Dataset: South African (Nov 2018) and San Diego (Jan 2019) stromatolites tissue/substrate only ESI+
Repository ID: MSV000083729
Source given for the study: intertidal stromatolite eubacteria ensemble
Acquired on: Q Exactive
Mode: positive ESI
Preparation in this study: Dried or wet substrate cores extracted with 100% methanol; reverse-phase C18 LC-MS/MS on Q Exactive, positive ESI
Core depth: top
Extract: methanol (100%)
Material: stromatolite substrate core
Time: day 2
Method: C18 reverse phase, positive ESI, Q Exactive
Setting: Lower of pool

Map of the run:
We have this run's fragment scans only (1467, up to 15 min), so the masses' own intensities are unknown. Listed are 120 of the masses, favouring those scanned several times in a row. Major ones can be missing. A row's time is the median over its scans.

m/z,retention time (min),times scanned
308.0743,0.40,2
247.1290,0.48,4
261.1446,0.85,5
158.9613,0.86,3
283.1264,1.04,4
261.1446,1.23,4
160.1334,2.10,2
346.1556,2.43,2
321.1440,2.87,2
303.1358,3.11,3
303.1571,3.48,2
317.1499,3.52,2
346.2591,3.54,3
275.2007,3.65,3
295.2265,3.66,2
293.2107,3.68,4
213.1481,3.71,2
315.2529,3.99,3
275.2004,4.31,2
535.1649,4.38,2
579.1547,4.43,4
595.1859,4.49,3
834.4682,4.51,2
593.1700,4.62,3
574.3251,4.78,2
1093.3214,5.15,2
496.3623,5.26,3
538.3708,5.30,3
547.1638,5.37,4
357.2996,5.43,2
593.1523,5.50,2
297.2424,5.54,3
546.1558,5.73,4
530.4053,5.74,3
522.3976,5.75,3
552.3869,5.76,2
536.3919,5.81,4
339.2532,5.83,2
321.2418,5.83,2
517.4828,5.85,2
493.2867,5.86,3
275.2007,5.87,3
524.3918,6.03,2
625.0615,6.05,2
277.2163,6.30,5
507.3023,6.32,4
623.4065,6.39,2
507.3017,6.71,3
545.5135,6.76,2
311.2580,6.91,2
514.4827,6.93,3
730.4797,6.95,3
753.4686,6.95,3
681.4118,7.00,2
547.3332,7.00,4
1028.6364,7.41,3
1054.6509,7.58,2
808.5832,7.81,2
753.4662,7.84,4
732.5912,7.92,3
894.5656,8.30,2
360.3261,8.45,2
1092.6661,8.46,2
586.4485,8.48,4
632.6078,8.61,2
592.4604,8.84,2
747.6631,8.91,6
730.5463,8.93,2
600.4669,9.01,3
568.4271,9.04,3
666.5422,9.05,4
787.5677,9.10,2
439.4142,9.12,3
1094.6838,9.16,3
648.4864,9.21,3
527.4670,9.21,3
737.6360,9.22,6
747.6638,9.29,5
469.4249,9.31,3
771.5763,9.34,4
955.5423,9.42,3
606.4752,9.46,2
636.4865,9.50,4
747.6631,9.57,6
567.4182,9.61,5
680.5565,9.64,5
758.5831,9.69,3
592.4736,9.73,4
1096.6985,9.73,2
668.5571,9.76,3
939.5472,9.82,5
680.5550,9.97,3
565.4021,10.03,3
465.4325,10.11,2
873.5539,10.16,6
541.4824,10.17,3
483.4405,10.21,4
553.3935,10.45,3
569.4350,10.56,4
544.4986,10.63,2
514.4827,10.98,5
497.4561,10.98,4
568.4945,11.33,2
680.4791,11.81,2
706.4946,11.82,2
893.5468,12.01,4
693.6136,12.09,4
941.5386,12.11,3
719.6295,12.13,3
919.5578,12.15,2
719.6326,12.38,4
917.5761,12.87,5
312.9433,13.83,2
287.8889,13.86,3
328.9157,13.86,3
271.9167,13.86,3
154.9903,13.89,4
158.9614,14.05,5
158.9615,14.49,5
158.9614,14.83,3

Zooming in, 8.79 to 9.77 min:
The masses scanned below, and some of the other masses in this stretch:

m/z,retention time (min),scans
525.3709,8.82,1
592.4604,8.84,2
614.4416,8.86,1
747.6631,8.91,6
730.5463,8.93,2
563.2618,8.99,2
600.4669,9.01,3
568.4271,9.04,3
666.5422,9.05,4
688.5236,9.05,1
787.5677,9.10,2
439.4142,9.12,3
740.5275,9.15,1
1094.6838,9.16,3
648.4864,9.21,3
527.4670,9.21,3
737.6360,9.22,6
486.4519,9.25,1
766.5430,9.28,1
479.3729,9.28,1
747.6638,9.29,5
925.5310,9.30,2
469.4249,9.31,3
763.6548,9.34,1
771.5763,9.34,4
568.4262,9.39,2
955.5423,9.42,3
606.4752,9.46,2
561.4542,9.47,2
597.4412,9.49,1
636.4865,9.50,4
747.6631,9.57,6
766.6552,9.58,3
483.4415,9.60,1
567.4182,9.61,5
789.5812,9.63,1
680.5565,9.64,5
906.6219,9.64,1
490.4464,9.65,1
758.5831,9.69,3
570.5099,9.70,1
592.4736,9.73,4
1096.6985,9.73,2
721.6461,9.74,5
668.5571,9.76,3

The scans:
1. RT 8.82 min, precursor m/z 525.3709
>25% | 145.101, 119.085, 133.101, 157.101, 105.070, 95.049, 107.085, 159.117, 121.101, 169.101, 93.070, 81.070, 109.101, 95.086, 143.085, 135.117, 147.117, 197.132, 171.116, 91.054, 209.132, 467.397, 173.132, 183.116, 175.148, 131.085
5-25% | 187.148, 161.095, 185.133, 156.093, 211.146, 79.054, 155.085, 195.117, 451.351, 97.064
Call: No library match. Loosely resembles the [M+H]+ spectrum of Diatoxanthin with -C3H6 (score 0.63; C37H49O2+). Candidate ion formulas, none certain: C37H49O2+, score 0.32. By mass alone: 173.132 C13H17+, 171.116 C13H15+, 169.101 C13H13+, 159.117 C12H15+, 157.101 C12H13+, 147.117 C11H15+, 145.101 C11H13+, 143.085 C11H11+, 135.117 C10H15+, 133.101 C10H13+, 121.101 C9H13+, 119.085 C9H11+, 109.101 C8H13+, 107.085 C8H11+, 105.070 C8H9+, 97.064 C6H9O+, 95.086 C7H11+, 95.049 C6H7O+, 93.070 C7H9+, 91.054 C7H7+, 81.070 C6H9+, 79.054 C6H7+. Often a marker: 91.054 (benzyl or tropylium); isomers are possible.

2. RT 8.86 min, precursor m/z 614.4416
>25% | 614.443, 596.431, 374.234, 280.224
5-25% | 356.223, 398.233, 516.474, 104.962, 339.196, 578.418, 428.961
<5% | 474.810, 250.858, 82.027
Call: Tentative composition C32H65NNaO6S+.
Peak formulas, by exact mass: 614.443 C32H65NNaO6S+ (precursor); 596.431 C32H63NNaO5S+ (H2O lost); 516.474 C32H63NNaO2+ (H2O4S lost); 398.233 C19H37NNaO4S+; 374.234 C17H37NNaO4S+; 356.223 C17H35NNaO3S+; 339.196 C17H32NaO3S+; 280.224 C15H31NNaO2+; 104.962 H2NaO3S+; 82.027 C2H5NNaO+
Candidates for C32H65NO6S [M+Na]+, with the chance of each: 0.19 CC(C)CCCCCCCCCCCC(O)C(CS(=O)(=O)O)NC(=O)C(O)CCCCCCCCCCC(C)C; 0.81 none of these

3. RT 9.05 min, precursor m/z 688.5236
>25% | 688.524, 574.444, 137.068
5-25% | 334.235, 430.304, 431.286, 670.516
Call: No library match. Candidate ion formulas, none certain: C38H71N3NaO6+, score 0.10.

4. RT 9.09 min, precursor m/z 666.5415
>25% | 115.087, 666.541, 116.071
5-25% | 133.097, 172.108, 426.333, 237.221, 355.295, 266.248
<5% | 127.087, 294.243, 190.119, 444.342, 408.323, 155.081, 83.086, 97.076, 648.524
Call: Tentative composition C38H72N3O6+.
Peak formulas, by exact mass: 666.541 C38H72N3O6+ (precursor); 426.333 C23H44N3O4+; 355.295 C20H39N2O3+; 294.243 C18H32NO2+; 266.248 C17H32NO+; 237.221 C16H29O+; 172.108 C7H14N3O2+; 133.097 C5H13N2O2+; 127.087 C6H11N2O+; 116.071 C5H10NO2+; 115.087 C5H11N2O+

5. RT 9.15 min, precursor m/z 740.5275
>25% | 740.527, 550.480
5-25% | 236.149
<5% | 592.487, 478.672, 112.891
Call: [M+Na]+ of C39H75NO10; a weak lead is CCCCCCCCCCCCCCCC(O)C(COC1OC(C(=O)O)C(O)C(O)C1O)NC(=O)C(O)CCCCCCCCCCCCC or something close to it. This ion alone may not settle the call.
Peak formulas, by exact mass: 740.527 C39H75NNaO10+ (precursor); 550.480 C32H65NNaO4+ (C7H10O6 lost); 236.149 C10H22NO5+

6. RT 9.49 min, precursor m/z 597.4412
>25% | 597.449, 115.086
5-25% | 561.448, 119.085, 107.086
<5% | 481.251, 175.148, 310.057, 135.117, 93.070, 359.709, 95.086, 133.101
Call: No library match. Formula: undetermined. By mass alone: 135.117 C10H15+, 133.101 C10H13+, 119.085 C9H11+, 115.086 C5H11N2O+, 107.086 C8H11+, 95.086 C7H11+, 93.070 C7H9+.

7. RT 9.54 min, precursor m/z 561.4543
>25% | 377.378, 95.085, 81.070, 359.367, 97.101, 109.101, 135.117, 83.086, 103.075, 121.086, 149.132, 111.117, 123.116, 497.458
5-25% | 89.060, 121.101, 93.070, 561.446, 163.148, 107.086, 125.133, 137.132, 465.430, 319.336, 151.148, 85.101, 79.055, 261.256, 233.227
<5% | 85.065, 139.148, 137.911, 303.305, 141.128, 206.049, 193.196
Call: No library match. Candidate ion formulas, none certain: C34H62N2O2P+, score 0.10. By mass alone: 163.148 C12H19+, 151.148 C11H19+, 149.132 C11H17+, 137.132 C10H17+, 135.117 C10H15+, 125.133 C9H17+, 123.116 C9H15+, 121.101 C9H13+, 121.086 C5H13O3+, 111.117 C8H15+, 109.101 C8H13+, 107.086 C8H11+, 103.075 C5H11O2+, 97.101 C7H13+, 95.085 C7H11+, 93.070 C7H9+, 89.060 C4H9O2+, 85.101 C6H13+, 83.086 C6H11+, 81.070 C6H9+, 79.055 C6H7+. Often a marker: 89.060 (polyethylene glycol unit); isomers are possible.

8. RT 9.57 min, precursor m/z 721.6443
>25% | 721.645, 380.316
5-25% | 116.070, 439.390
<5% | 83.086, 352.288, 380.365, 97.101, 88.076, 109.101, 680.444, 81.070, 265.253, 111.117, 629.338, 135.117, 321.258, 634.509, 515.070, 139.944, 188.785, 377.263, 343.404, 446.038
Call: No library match. Candidate ion formulas, none certain: C44H85N2O5+, score 0.35. By mass alone: 116.070 C5H10NO2+, 97.101 C7H13+, 88.076 C4H10NO+, 83.086 C6H11+.

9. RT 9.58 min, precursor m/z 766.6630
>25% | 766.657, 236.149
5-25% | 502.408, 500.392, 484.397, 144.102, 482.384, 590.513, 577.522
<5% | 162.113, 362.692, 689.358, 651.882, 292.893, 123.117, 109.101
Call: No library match. Formula: undetermined. By mass alone: 162.113 C7H16NO3+, 144.102 C7H14NO2+.

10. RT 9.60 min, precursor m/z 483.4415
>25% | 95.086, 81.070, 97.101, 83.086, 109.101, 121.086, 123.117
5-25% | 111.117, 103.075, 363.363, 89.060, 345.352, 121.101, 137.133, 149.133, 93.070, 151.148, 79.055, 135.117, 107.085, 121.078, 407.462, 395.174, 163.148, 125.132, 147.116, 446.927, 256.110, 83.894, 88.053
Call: Likely formula C30H58O4 ([M+H]+, ion C30H59O4+). Class: Glycerolipids.
Peak formulas, by exact mass: 363.363 C25H47O+ (C5H12O3 lost); 163.148 C12H19+; 151.148 C11H19+; 149.133 C11H17+; 147.116 C11H15+; 137.133 C10H17+; 135.117 C10H15+; 125.132 C9H17+; 123.117 C9H15+; 121.101 C9H13+; 121.086 C5H13O3+; 111.117 C8H15+; 109.101 C8H13+; 107.085 C8H11+; 103.075 C5H11O2+; 97.101 C7H13+; 95.086 C7H11+; 93.070 C7H9+; 83.086 C6H11+; 81.070 C6H9+; 79.055 C6H7+

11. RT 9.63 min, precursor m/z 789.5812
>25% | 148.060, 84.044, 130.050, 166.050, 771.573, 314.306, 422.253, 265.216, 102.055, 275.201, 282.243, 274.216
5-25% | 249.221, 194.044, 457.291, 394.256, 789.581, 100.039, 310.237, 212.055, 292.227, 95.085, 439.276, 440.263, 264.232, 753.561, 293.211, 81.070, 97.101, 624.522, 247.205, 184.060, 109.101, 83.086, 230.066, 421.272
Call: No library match. Formula: undetermined. Precursor loses 2 H2O to 753.561. By mass alone: 148.060 C5H10NO4+, 130.050 C5H8NO3+, 109.101 C8H13+, 102.055 C4H8NO2+, 100.039 C4H6NO2+, 97.101 C7H13+, 95.085 C7H11+, 84.044 C4H6NO+, 83.086 C6H11+, 81.070 C6H9+. Often a marker: 84.044 (glutamate or glutamine fragment); isomers are possible.

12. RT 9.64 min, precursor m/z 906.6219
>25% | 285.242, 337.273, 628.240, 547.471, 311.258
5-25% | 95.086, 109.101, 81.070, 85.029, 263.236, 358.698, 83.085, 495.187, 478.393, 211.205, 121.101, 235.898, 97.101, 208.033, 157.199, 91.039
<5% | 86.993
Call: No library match. Formula: undetermined. By mass alone: 121.101 C9H13+, 109.101 C8H13+, 97.101 C7H13+, 95.086 C7H11+, 91.039 C3H7O3+, 85.029 C4H5O2+, 83.085 C6H11+, 81.070 C6H9+.

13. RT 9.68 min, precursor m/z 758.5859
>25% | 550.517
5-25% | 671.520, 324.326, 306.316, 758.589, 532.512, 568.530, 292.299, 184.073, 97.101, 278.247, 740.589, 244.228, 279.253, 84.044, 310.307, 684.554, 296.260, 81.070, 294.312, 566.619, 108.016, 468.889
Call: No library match. Formula: undetermined. By mass alone: 97.101 C7H13+, 84.044 C4H6NO+, 81.070 C6H9+.

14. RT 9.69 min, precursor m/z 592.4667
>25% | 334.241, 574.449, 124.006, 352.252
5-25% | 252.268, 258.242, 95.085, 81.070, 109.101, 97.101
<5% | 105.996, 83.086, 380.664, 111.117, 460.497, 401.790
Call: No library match. Formula: undetermined. By mass alone: 109.101 C8H13+, 97.101 C7H13+, 95.085 C7H11+, 81.070 C6H9+.

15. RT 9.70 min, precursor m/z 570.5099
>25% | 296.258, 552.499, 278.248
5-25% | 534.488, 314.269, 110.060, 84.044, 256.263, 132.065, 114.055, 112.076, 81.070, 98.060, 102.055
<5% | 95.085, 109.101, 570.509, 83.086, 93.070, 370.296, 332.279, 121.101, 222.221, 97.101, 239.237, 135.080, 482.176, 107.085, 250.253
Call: Tentatively the lipid Cer 34:1;O4 (C34H67NO5, [M+H]+).
Peak formulas, by exact mass: 570.509 C34H68NO5+ (precursor); 552.499 C34H66NO4+ (H2O lost); 534.488 C34H64NO3+ (2 H2O lost); 314.269 C18H36NO3+; 296.258 C18H34NO2+; 278.248 C18H32NO+; 256.263 C16H34NO+; 132.065 C5H10NO3+; 114.055 C5H8NO2+; 112.076 C6H10NO+; 110.060 C6H8NO+; 109.101 C8H13+; 102.055 C4H8NO2+; 98.060 C5H8NO+; 95.085 C7H11+; 84.044 C4H6NO+; 83.086 C6H11+; 81.070 C6H9+

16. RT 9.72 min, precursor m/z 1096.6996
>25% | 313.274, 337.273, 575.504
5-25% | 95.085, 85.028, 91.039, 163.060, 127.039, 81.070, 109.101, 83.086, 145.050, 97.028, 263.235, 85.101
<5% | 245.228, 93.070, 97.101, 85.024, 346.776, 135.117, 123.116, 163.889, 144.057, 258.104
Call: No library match. Formula: undetermined. By mass alone: 145.050 C6H9O4+, 127.039 C6H7O3+, 109.101 C8H13+, 97.028 C5H5O2+, 95.085 C7H11+, 91.039 C3H7O3+, 85.101 C6H13+, 85.028 C4H5O2+, 83.086 C6H11+, 81.070 C6H9+.

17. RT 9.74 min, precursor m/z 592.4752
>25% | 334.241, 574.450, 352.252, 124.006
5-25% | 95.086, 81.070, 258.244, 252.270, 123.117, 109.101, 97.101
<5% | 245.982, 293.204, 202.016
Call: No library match. Formula: undetermined. By mass alone: 109.101 C8H13+, 97.101 C7H13+, 95.086 C7H11+, 81.070 C6H9+.

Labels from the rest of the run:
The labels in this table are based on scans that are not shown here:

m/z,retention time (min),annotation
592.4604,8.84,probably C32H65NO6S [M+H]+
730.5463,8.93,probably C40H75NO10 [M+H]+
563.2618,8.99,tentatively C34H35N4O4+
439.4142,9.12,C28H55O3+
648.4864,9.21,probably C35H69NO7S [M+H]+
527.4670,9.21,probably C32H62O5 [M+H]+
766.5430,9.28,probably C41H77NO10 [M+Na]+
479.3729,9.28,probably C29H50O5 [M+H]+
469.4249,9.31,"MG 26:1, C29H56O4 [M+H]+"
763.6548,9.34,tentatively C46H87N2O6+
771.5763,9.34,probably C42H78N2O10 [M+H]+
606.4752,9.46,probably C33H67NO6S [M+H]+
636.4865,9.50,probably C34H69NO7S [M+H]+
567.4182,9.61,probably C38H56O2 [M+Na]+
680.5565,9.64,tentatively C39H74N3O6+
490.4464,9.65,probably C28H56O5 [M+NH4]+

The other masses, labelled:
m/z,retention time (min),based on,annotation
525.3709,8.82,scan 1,unknown
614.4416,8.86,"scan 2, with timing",probably [M+Na]+ of the molecule that gives 592.4604 (C32H65NO6S)
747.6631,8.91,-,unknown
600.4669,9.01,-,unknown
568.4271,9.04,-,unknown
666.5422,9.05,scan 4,tentatively C38H72N3O6+
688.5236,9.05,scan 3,unknown
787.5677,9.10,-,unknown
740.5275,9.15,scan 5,"tentatively CCCCCCCCCCCCCCCC(O)C(COC1OC(C(=O)O)C(O)C(O)C1O)NC(=O)C(O)CCCCCCCCCCCCC or an isomer, C39H75NO10 [M+Na]+"
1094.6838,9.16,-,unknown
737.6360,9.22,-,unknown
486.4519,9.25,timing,probably [M+NH4]+ of the molecule that gives 469.4249 (MG 26:1)
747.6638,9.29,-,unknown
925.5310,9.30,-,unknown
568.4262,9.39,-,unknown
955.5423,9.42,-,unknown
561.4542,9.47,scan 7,unknown
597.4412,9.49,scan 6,unknown
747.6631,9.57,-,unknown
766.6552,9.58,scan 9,unknown
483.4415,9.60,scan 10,probably C30H58O4 [M+H]+
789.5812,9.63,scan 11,unknown
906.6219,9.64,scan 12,unknown
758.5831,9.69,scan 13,unknown
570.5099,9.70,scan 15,"tentatively Cer 34:1;O4, C34H67NO5 [M+H]+"
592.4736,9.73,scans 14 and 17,unknown
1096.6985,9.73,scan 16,unknown
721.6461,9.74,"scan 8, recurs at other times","unknown (perhaps background, or a peak's tail)"
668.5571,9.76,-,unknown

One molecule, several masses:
- At 8.84 min, 2 masses probably come from one molecule, C32H65NO6S: 592.4604 [M+H]+ and 614.4416 [M+Na]+.
- At 9.31 min, 2 masses probably come from one molecule, MG 26:1 (C29H56O4): 469.4249 [M+H]+ and 486.4519 [M+NH4]+.